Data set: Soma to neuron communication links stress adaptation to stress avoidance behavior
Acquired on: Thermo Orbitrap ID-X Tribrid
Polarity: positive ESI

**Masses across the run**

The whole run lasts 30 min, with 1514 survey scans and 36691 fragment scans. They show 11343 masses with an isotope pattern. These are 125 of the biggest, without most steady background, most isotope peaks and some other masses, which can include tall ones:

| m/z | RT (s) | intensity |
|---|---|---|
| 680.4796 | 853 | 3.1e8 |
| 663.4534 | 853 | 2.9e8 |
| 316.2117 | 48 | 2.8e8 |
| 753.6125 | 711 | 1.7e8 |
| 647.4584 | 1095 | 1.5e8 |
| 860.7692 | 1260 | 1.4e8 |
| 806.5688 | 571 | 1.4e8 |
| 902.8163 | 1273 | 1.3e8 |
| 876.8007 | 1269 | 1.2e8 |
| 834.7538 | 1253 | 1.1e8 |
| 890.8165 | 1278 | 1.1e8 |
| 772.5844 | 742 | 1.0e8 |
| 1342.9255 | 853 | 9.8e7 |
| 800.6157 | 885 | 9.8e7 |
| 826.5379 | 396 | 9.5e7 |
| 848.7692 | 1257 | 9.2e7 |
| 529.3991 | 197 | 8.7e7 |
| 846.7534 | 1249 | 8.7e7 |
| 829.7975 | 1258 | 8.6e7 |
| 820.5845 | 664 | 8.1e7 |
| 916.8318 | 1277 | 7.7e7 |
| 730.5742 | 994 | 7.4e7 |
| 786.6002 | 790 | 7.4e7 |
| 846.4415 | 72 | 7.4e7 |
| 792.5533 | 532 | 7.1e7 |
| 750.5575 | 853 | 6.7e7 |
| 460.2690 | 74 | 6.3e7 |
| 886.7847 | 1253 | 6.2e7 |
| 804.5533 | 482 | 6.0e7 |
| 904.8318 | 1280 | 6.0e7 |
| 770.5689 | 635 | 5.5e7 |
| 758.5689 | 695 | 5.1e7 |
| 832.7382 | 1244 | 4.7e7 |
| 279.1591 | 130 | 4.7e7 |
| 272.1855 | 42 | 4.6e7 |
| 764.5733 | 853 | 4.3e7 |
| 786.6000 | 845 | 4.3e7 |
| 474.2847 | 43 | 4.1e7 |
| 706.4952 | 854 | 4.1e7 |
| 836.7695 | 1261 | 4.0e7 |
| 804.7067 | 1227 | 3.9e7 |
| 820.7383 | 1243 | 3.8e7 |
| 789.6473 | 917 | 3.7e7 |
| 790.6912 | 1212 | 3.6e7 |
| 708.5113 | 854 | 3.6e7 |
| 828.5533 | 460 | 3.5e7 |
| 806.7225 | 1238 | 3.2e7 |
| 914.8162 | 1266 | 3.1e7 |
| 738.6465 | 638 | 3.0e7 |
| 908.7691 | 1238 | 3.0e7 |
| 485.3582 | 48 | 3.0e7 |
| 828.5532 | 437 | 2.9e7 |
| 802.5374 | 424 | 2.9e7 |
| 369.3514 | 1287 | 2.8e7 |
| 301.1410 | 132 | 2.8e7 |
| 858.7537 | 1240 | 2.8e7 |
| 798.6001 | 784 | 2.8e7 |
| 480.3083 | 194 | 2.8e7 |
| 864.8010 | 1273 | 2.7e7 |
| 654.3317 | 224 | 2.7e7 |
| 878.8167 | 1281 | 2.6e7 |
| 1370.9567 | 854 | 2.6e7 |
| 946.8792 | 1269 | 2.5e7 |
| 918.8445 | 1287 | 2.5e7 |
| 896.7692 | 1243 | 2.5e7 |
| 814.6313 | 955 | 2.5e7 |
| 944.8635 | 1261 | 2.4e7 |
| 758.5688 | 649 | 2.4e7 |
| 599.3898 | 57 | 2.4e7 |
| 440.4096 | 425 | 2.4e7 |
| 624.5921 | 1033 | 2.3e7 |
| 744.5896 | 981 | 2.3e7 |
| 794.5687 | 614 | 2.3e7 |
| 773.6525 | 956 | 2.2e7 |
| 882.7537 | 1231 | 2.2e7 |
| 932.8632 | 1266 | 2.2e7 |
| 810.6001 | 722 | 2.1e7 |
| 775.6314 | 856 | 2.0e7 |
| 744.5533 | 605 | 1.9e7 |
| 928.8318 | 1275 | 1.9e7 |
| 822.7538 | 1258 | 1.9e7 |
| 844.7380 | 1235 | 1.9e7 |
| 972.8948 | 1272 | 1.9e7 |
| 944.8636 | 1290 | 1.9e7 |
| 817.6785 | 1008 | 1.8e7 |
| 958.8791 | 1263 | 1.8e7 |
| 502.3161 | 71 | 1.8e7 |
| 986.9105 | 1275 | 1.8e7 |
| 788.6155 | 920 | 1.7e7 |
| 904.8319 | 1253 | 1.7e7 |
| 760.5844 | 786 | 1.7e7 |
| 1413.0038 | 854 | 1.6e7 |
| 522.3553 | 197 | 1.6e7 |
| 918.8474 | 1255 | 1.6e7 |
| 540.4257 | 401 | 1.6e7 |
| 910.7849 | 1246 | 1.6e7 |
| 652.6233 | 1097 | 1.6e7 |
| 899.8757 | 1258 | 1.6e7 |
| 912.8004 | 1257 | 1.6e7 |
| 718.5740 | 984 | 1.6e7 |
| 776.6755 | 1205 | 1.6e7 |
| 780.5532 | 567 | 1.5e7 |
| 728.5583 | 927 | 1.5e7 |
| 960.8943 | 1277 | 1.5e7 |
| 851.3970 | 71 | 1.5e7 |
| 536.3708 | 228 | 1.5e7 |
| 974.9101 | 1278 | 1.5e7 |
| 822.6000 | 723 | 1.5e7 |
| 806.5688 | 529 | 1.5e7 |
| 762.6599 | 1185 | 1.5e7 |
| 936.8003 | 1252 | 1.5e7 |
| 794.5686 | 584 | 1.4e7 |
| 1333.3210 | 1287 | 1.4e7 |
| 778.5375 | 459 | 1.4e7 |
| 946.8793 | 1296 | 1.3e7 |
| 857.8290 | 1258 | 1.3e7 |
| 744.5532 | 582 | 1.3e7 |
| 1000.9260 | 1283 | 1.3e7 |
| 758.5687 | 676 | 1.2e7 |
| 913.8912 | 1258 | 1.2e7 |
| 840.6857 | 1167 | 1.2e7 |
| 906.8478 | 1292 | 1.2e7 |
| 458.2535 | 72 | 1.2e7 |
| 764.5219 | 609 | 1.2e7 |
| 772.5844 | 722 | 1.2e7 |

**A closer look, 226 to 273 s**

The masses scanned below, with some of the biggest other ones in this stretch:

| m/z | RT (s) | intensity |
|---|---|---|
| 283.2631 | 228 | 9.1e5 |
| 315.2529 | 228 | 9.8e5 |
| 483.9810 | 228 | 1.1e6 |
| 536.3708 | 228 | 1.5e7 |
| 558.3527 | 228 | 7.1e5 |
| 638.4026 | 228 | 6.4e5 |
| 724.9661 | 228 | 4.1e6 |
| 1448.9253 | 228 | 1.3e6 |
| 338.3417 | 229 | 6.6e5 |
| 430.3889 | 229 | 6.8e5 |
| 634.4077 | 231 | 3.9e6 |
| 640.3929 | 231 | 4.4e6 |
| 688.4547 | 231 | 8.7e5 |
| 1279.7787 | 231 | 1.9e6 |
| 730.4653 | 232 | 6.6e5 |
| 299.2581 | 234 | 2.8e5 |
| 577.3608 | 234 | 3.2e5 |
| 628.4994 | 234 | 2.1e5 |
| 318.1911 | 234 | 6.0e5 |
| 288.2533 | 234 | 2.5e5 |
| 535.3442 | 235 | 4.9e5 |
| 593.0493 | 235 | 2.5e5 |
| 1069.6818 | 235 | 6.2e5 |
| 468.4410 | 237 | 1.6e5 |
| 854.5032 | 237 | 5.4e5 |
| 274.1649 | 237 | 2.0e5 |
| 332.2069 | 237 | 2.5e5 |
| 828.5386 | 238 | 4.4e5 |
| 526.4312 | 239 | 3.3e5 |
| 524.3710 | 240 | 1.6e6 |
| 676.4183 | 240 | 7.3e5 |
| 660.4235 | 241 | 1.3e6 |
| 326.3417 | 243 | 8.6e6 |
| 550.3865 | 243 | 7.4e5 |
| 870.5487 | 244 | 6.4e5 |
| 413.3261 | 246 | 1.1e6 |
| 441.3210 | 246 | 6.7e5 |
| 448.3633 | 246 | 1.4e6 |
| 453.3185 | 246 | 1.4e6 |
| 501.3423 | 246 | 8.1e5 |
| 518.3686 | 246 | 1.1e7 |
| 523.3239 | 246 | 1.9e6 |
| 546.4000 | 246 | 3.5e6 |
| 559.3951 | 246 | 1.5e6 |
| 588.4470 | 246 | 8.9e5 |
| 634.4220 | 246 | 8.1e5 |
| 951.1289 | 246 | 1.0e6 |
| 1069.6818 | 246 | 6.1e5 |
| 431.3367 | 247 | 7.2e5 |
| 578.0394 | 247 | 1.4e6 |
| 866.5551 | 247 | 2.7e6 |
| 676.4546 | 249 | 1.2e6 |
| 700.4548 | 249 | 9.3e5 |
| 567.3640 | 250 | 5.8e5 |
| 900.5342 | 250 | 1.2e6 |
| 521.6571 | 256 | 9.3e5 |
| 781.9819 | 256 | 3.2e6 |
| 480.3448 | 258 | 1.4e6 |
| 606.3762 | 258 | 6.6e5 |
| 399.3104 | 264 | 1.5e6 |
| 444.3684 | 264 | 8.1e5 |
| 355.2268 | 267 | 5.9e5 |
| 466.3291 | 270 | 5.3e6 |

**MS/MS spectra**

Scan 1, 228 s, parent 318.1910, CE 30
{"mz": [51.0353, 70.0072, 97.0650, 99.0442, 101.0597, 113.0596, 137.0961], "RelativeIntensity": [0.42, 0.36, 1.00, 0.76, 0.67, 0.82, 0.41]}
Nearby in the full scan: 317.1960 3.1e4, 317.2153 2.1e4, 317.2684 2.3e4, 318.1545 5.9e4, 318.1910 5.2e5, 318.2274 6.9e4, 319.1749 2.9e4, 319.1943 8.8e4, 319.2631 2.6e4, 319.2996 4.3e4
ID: Tentative composition C15H28NO6+.
Annotated peaks: 97.0650 = C6H9O+ | 99.0442 = C5H7O2+ | 101.0597 = C5H9O2+ | 113.0596 = C6H9O2+ | 137.0961 = C9H13O+ loss of C6H15NO5

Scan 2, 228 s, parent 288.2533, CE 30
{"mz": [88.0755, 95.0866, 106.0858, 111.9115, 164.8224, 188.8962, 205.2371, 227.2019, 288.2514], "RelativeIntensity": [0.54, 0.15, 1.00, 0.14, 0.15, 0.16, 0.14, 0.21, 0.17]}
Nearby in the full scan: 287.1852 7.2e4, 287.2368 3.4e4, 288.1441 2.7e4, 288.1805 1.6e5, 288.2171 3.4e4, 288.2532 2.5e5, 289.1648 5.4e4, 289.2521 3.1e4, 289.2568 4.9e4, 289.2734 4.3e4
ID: Tentatively Lauryl diethanolamide, CCCCCCCCCCCC(=O)N(CCO)CCO or a related isomer (C16H33NO3, [M+H]+). A better scan would help confirm this.
Annotated peaks: 88.0755 = C4H10NO+ | 106.0858 = C4H12NO2+ loss of C12H22O | 288.2514 = C16H34NO3+ precursor

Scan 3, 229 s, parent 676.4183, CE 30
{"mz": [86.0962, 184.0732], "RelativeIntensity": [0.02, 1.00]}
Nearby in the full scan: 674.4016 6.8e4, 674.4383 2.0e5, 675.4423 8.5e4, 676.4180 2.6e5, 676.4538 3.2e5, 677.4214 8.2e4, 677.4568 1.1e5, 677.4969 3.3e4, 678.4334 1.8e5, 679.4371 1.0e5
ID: Probably PC 26:3;O2, C34H62NO10P, as [M+H]+. The spectrum may be mixed.
Annotated peaks: 184.0732 = C5H15NO4P+

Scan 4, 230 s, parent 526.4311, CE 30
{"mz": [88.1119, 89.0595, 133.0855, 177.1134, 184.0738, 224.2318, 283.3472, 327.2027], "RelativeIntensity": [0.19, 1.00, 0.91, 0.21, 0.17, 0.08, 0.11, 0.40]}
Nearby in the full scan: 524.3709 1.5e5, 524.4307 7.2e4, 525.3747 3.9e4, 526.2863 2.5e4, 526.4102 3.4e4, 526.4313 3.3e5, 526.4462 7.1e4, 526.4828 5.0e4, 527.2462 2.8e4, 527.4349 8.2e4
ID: Ion C27H60NO8+, likely [M+NH4]+ of C27H56O8; structure open. Class: Organooxygen compounds.
Structure candidates for C27H56O8 [M+NH4]+, most likely first: CCCCCCCCCCCCCOCCOCCOCCOCCOCCOCCOCCO 19% | CCCCCCCCCCCC(C)OCCOCCOCCOCCOCCOCCOCCO (in silico) 10% | other 71%

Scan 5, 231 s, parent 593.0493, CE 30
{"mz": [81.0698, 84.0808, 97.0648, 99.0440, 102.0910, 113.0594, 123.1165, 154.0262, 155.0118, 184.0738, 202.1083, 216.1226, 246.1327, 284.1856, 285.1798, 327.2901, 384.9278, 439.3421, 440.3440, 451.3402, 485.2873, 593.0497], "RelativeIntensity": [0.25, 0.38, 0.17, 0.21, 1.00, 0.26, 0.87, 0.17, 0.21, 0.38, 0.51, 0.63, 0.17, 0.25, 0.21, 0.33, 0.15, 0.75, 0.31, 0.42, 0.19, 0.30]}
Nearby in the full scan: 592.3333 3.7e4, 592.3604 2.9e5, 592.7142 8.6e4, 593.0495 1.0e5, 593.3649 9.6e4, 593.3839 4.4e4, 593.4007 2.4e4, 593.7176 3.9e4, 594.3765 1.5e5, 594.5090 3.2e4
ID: Fragments with one fitting formula: 123.1165 C9H15+, 113.0594 C6H9O2+, 102.0910 C5H12NO+, 99.0440 C5H7O2+, 97.0648 C6H9O+, 84.0808 C5H10N+, 81.0698 C6H9+. Possible markers: 84.0808 (lysine or pipecolate immonium). The spectrum may be mixed.

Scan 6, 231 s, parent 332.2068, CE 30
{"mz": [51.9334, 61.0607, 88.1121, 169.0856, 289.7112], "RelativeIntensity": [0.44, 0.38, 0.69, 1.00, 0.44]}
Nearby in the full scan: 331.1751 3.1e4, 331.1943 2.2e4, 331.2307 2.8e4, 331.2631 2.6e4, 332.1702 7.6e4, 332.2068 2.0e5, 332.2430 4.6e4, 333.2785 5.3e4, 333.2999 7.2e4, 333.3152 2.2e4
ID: Tentative composition C16H30NO6+. A better scan would help confirm this.
Annotated peaks: 88.1121 = C5H14N+ | 169.0856 = C9H13O3+ loss of C7H17NO3

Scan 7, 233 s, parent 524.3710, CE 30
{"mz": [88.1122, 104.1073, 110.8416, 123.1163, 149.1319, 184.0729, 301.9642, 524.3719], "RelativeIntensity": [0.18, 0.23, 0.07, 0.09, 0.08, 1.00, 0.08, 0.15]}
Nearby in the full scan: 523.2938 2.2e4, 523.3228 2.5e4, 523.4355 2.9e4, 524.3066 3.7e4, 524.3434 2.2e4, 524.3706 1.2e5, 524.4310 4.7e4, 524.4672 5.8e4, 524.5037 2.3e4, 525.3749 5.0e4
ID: Ion formula C26H55NO7P+; adduct and structure open. Class: Glycerophospholipids.
Annotated peaks: 88.1122 = C5H14N+ | 104.1073 = C5H14NO+ | 123.1163 = C9H15+ | 149.1319 = C11H17+ | 184.0729 = C5H15NO4P+ | 524.3719 = C26H55NO7P+ precursor

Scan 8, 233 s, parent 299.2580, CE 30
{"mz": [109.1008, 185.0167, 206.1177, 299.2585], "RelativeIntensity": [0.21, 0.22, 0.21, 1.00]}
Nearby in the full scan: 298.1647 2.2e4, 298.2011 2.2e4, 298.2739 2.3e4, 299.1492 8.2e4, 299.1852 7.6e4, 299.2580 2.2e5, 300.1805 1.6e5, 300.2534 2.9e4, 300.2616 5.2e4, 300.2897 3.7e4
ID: Tentative composition C18H35O3+. A better scan would help confirm this.

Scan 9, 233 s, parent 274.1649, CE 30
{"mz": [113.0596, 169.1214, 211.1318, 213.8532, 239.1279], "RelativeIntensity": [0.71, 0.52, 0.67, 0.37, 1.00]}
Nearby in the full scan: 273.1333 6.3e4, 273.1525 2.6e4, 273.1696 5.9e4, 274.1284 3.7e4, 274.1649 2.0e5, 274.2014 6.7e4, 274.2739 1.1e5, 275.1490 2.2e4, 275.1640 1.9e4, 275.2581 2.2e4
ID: Tentative composition C13H24NO5+. The spectrum may be mixed.
Annotated peaks: 113.0596 = C6H9O2+ loss of C7H15NO3 | 169.1214 = C10H17O2+ loss of C3H7NO3 | 211.1318 = C12H19O3+ loss of CH5NO2 | 239.1279 = C13H19O4+ loss of H2O + NH3

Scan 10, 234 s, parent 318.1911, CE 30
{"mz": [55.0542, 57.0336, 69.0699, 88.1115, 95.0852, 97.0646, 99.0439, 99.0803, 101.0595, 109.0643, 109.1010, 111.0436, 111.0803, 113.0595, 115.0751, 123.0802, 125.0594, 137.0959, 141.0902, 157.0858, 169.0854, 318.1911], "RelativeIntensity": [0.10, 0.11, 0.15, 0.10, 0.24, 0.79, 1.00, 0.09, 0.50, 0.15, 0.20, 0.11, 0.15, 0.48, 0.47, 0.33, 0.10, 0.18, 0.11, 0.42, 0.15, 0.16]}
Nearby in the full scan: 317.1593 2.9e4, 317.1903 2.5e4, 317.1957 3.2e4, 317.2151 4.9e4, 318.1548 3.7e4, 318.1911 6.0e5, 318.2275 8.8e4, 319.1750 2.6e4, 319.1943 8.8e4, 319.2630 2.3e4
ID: Ion formula C15H28NO6+; adduct and structure open.
Annotated peaks: 55.0542 = C4H7+ | 57.0336 = C3H5O+ | 69.0699 = C5H9+ | 95.0852 = C7H11+ | 97.0646 = C6H9O+ | 99.0439 = C5H7O2+ | 99.0803 = C6H11O+ | 101.0595 = C5H9O2+ | 109.0643 = C7H9O+ | 109.1010 = C8H13+ | 111.0436 = C6H7O2+ | 111.0803 = C7H11O+ | 113.0595 = C6H9O2+ | 115.0751 = C6H11O2+ | 123.0802 = C8H11O+ loss of C7H17NO5 | 125.0594 = C7H9O2+ loss of C8H19NO4 | 137.0959 = C9H13O+ loss of C6H15NO5 | 141.0902 = C8H13O2+ loss of C7H15NO4 | 157.0858 = C8H13O3+ loss of C7H15NO3 | 169.0854 = C9H13O3+ loss of C6H15NO3 | 318.1911 = C15H28NO6+ precursor

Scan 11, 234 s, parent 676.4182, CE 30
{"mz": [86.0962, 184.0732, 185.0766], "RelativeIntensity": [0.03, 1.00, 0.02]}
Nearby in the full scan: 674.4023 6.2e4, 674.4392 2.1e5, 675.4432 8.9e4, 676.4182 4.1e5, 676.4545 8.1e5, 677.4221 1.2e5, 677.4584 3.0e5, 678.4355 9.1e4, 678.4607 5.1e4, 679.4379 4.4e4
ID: Probably PC 26:3;O2, C34H62NO10P, as [M+H]+. The spectrum may be mixed.
Annotated peaks: 184.0732 = C5H15NO4P+

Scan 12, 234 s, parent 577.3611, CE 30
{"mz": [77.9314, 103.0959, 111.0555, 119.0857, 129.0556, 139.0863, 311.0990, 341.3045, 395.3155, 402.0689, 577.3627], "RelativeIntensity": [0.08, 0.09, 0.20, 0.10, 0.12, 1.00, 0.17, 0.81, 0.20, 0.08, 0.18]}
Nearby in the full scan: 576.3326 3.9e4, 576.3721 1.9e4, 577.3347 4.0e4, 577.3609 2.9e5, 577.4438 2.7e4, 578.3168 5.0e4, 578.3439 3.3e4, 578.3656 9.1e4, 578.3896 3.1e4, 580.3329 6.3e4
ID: Tentative formulas, best first: C28H54N2O8P+ 0.59; C33H50N2NaO5+ 0.29. The first would be C28H53N2O8P as [M+H]+. If C28H54N2O8P+: assigned product ions: 395.3155 C24H43O4+, 341.3045 C21H41O3+, 311.0990 C10H20N2O7P+, 139.0863 C7H11N2O+, 119.0857 C9H11+, 111.0555 C5H7N2O+.

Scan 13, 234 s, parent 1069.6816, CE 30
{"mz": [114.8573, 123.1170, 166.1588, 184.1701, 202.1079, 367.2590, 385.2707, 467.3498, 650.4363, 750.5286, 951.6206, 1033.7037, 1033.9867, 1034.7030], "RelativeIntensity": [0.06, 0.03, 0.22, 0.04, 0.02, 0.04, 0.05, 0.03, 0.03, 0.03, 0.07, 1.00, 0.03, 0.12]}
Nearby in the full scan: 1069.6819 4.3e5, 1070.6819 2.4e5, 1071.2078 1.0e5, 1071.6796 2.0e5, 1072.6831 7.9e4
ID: Losses from the precursor: HCl to 1033.7037. Fragments with one fitting formula: 166.1588 C11H20N+.

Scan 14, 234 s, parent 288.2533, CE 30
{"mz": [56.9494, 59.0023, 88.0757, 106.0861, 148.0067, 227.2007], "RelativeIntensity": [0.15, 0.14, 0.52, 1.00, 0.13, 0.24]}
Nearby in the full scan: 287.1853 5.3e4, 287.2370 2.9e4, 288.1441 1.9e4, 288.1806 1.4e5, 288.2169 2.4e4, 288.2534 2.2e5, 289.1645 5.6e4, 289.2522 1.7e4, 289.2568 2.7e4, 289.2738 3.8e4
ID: [M+H]+ of C16H33NO3: Lauryl diethanolamide, CCCCCCCCCCCC(=O)N(CCO)CCO, or an isomer much like it. Class: Fatty Acyls.
Structure candidates for C16H33NO3 [M+H]+, most likely first: Lauryl diethanolamide, CCCCCCCCCCCC(=O)N(CCO)CCO 16% | other 84%
Annotated peaks: 88.0757 = C4H10NO+ | 106.0861 = C4H12NO2+ loss of C12H22O | 227.2007 = C14H27O2+ loss of C2H7NO

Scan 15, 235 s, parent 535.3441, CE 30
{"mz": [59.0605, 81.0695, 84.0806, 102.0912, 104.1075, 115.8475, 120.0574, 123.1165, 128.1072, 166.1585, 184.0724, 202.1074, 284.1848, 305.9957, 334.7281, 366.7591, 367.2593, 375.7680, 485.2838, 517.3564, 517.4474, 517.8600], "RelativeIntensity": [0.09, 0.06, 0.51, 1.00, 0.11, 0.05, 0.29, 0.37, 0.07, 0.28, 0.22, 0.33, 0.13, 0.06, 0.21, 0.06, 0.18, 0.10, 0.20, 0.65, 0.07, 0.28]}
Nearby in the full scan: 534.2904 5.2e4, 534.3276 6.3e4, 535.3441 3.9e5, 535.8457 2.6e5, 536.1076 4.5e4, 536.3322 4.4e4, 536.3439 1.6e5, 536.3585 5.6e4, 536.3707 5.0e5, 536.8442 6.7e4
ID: Fragments with one fitting formula: 166.1585 C11H20N+, 128.1072 C7H14NO+, 123.1165 C9H15+, 102.0912 C5H12NO+, 84.0806 C5H10N+, 81.0695 C6H9+, 59.0605 C2H7N2+. Possible markers: 84.0806 (lysine or pipecolate immonium). The spectrum may be mixed.

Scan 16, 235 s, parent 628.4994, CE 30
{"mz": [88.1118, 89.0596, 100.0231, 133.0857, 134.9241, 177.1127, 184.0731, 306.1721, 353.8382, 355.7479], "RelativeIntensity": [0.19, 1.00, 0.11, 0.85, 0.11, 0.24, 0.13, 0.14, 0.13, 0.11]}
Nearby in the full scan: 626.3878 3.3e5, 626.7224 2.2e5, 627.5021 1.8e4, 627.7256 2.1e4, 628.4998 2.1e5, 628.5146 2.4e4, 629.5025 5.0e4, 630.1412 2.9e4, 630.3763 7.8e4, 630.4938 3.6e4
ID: Tentatively CCCCCCCCCCCCCCOCCOCCOCCOCCOCCOCCOCCOCCOCCO or a related isomer (C32H66O10, [M+NH4]+). Class: Organooxygen compounds.
Annotated peaks: 89.0596 = C4H9O2+ | 133.0857 = C6H13O3+ | 177.1127 = C8H17O4+

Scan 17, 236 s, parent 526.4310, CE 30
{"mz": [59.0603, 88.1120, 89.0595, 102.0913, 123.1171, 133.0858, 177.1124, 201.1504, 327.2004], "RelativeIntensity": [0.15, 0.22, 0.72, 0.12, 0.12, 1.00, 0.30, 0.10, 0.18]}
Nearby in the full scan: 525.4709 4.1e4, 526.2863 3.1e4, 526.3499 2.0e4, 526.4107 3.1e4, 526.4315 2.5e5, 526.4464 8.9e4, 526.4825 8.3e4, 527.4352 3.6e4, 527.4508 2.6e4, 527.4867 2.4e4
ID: Ion formula C27H60NO8+; adduct and structure open. Class: Organooxygen compounds.
Annotated peaks: 123.1171 = C9H15+ | 201.1504 = C14H19N+• | 327.2004 = C14H31O8+ loss of C13H29N

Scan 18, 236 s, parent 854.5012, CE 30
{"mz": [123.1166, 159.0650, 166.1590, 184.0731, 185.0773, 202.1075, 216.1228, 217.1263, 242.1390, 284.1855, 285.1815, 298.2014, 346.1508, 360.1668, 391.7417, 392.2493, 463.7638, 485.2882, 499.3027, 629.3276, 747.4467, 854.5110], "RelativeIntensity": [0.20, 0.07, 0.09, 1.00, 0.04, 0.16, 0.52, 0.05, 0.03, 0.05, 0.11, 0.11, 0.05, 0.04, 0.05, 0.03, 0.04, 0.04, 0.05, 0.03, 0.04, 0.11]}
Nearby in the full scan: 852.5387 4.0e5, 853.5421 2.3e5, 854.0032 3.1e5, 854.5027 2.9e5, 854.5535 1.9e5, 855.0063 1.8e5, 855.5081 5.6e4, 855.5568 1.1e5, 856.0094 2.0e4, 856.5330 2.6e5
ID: Fragments with one fitting formula: 166.1590 C11H20N+, 159.0650 C7H11O4+, 123.1166 C9H15+. The spectrum may be mixed.

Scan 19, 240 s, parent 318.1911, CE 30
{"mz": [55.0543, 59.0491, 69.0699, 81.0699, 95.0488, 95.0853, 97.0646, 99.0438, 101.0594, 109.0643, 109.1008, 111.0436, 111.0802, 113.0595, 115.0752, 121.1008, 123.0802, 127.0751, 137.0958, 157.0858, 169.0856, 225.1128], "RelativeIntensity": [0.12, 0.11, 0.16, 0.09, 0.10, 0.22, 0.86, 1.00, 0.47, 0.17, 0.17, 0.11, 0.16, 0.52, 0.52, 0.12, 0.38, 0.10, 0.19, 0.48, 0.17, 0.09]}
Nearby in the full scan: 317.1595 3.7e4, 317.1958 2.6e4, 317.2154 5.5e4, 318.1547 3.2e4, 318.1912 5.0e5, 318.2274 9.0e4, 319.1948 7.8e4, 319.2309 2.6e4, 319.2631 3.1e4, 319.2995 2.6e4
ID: Ion formula C15H28NO6+; adduct and structure open.
Annotated peaks: 55.0543 = C4H7+ | 59.0491 = C3H7O+ | 69.0699 = C5H9+ | 81.0699 = C6H9+ | 95.0488 = C6H7O+ | 95.0853 = C7H11+ | 97.0646 = C6H9O+ | 99.0438 = C5H7O2+ | 101.0594 = C5H9O2+ | 109.0643 = C7H9O+ | 109.1008 = C8H13+ | 111.0436 = C6H7O2+ | 111.0802 = C7H11O+ | 113.0595 = C6H9O2+ | 115.0752 = C6H11O2+ | 121.1008 = C9H13+ loss of C6H15NO6 | 123.0802 = C8H11O+ loss of C7H17NO5 | 127.0751 = C7H11O2+ loss of C8H17NO4 | 137.0958 = C9H13O+ loss of C6H15NO5 | 157.0858 = C8H13O3+ loss of C7H15NO3 | 169.0856 = C9H13O3+ loss of C6H15NO3

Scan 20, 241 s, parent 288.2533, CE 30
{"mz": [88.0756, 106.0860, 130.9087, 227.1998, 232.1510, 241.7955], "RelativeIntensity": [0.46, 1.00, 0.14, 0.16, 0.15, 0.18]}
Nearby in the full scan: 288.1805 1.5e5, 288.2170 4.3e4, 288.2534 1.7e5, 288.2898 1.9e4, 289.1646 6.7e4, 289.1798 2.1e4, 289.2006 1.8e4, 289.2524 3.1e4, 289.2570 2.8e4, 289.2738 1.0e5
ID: [M+H]+ of C16H33NO3: Lauryl diethanolamide, CCCCCCCCCCCC(=O)N(CCO)CCO, or an isomer much like it. Class: Fatty Acyls.
Structure candidates for C16H33NO3 [M+H]+, most likely first: Lauryl diethanolamide, CCCCCCCCCCCC(=O)N(CCO)CCO 16% | other 84%
Annotated peaks: 88.0756 = C4H10NO+ | 106.0860 = C4H12NO2+ loss of C12H22O | 227.1998 = C14H27O2+ loss of C2H7NO

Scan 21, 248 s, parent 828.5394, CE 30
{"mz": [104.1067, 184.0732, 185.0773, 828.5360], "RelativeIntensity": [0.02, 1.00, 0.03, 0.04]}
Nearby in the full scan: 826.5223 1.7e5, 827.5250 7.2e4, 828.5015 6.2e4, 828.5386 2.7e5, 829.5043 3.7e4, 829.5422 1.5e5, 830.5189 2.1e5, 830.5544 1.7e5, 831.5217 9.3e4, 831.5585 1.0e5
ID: Ion C44H79NO11P+, likely [M+H]+ of C44H78NO11P; structure open. Class: Glycerophospholipids. A better scan would help confirm this.
Structure candidates for C44H78NO11P [M+H]+, most likely first: CCCCCC=CCC1C(=CC2OC2CCCC(=O)OC(COC(=O)CCCCCCCCCCCCCCC)COP(=O)([O-])OCC[N+](C)(C)C)C(=O)CC1O 26% | other 74%
Annotated peaks: 184.0732 = C5H15NO4P+ | 828.5360 = C44H79NO11P+ precursor

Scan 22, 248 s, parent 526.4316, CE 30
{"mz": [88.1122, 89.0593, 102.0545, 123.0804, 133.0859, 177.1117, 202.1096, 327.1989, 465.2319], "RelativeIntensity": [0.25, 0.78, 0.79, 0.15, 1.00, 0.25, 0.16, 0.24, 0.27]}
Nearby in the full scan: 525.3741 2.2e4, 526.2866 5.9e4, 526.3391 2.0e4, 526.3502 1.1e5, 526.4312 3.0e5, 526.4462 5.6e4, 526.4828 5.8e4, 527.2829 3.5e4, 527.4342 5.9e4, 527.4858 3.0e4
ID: Tentative composition C27H60NO8+. The spectrum may be mixed.
Annotated peaks: 123.0804 = C8H11O+

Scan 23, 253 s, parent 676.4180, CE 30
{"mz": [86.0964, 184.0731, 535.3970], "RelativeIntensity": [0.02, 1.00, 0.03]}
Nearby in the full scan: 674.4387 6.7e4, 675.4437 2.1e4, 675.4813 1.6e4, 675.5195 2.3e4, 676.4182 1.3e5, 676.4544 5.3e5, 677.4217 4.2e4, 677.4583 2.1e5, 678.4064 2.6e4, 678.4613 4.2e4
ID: Probably PC 26:3;O2, C34H62NO10P, as [M+H]+. The spectrum may be mixed.
Annotated peaks: 184.0731 = C5H15NO4P+

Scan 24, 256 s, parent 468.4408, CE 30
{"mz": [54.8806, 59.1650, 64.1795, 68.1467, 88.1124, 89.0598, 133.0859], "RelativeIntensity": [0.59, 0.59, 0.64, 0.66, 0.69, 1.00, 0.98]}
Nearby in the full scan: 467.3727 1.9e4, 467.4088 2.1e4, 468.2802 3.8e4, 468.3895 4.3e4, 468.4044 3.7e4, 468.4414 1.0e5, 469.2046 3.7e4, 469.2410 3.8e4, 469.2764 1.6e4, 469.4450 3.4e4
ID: Tentative composition C29H58NO3+. The spectrum may be mixed.
Annotated peaks: 88.1124 = C5H14N+

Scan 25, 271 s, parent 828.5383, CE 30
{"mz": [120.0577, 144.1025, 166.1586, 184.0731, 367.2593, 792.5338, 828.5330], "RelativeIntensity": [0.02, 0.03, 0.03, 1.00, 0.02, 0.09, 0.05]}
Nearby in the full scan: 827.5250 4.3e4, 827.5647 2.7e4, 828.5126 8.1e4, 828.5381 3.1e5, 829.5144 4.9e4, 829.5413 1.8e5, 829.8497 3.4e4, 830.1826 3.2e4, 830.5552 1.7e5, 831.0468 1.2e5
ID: Ion C44H79NO11P+, likely [M+H]+ of C44H78NO11P; structure open. Class: Glycerophospholipids.
Structure candidates for C44H78NO11P [M+H]+, most likely first: CCCCCC=CCC1C(=CC2OC2CCCC(=O)OC(COC(=O)CCCCCCCCCCCCCCC)COP(=O)([O-])OCC[N+](C)(C)C)C(=O)CC1O 41% | CCCCCCC=CCCCCCCCC(=O)OCC(COP(=O)([O-])OCC[N+](C)(C)C)OC(=O)CCCC=CCC1C(=O)CC(O)C1C=CC(O)CCCCC 3% | other 56%
Annotated peaks: 184.0731 = C5H15NO4P+ | 828.5330 = C44H79NO11P+ precursor

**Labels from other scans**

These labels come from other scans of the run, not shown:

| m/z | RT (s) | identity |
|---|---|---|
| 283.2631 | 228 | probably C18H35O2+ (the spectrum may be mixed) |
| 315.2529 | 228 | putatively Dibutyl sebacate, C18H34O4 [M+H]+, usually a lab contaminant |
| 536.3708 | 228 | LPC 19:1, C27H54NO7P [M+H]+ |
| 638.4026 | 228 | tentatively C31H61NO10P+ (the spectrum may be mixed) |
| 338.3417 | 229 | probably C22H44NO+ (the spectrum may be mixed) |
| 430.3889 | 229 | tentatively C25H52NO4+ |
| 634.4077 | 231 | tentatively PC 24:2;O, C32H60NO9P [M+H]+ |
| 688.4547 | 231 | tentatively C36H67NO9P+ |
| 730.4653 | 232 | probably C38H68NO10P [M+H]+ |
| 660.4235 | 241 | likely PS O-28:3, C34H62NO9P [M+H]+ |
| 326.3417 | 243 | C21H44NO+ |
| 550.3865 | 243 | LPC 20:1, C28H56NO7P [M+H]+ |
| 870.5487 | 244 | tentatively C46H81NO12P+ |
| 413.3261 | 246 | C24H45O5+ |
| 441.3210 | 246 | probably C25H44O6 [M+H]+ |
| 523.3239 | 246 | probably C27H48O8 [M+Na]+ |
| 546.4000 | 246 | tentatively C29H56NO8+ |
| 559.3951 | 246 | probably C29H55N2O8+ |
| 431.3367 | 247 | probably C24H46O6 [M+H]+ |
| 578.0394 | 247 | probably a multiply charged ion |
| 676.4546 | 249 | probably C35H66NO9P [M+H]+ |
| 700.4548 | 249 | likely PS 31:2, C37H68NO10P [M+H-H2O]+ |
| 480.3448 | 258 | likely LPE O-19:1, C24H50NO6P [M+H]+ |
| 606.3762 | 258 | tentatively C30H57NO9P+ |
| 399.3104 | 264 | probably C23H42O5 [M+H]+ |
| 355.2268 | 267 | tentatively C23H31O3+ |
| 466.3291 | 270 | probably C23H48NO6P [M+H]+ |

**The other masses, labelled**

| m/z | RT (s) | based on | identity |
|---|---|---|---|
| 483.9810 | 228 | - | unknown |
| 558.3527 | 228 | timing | probably [M+Na]+ of the molecule that gives 536.3708 (LPC 19:1) |
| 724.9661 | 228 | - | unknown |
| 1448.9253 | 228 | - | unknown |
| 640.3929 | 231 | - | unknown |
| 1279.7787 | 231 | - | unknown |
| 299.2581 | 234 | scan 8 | tentatively C18H35O3+ |
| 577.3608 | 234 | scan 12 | unknown |
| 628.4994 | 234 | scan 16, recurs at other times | tentatively CCCCCCCCCCCCCCOCCOCCOCCOCCOCCOCCOCCOCCOCCO or an isomer, C32H66O10 [M+NH4]+, usually a lab contaminant (perhaps background, or a peak's tail) |
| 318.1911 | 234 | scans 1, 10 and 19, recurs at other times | tentatively C15H28NO6+ (perhaps background, or a peak's tail) |
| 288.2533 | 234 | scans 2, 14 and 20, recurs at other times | Lauryl diethanolamide or an isomer, C16H33NO3 [M+H]+, usually a lab contaminant (perhaps background, or a peak's tail) |
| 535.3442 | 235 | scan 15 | unknown |
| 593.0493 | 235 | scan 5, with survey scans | probably an isotope peak of 592.7148 |
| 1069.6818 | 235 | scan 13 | unknown |
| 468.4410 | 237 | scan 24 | tentatively C29H58NO3+ (the spectrum may be mixed) |
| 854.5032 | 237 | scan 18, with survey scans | probably an isotope peak of 854.0030 |
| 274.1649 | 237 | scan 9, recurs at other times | tentatively C13H24NO5+ (the spectrum may be mixed) (perhaps background, or a peak's tail) |
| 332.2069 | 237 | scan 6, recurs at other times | tentatively C16H30NO6+ (perhaps background, or a peak's tail) |
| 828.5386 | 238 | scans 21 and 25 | probably C44H78NO11P [M+H]+ |
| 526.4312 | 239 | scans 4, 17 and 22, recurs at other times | probably C27H56O8 [M+NH4]+ (perhaps background, or a peak's tail) |
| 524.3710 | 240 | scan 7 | C26H55NO7P+ |
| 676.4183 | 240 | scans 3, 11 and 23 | likely PC 26:3;O2, C34H62NO10P [M+H]+ (the spectrum may be mixed) |
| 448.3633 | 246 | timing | probably [M+NH4]+ of the molecule that gives 431.3367 (C24H46O6) |
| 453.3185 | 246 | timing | probably [M+Na]+ of the molecule that gives 431.3367 (C24H46O6) |
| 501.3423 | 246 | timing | probably [M+H]+ of the molecule that gives 523.3239 (C27H48O8) |
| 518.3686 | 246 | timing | probably [M+NH4]+ of the molecule that gives 523.3239 (C27H48O8) |
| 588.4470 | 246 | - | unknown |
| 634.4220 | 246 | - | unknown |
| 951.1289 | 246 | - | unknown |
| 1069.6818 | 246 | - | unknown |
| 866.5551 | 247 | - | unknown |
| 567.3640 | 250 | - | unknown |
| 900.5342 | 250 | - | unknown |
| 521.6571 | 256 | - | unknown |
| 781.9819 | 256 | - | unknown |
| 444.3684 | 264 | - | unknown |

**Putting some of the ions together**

- At 228 s, 2 masses probably come from one molecule, LPC 19:1 (C27H54NO7P): 536.3708 [M+H]+ and 558.3527 [M+Na]+.
- At 246 s, 3 masses probably come from one molecule, C27H48O8: 523.3239 [M+Na]+, 501.3423 [M+H]+ and 518.3686 [M+NH4]+.
- At 247 s, 3 masses probably come from one molecule, C24H46O6: 431.3367 [M+H]+, 453.3185 [M+Na]+ and 448.3633 [M+NH4]+.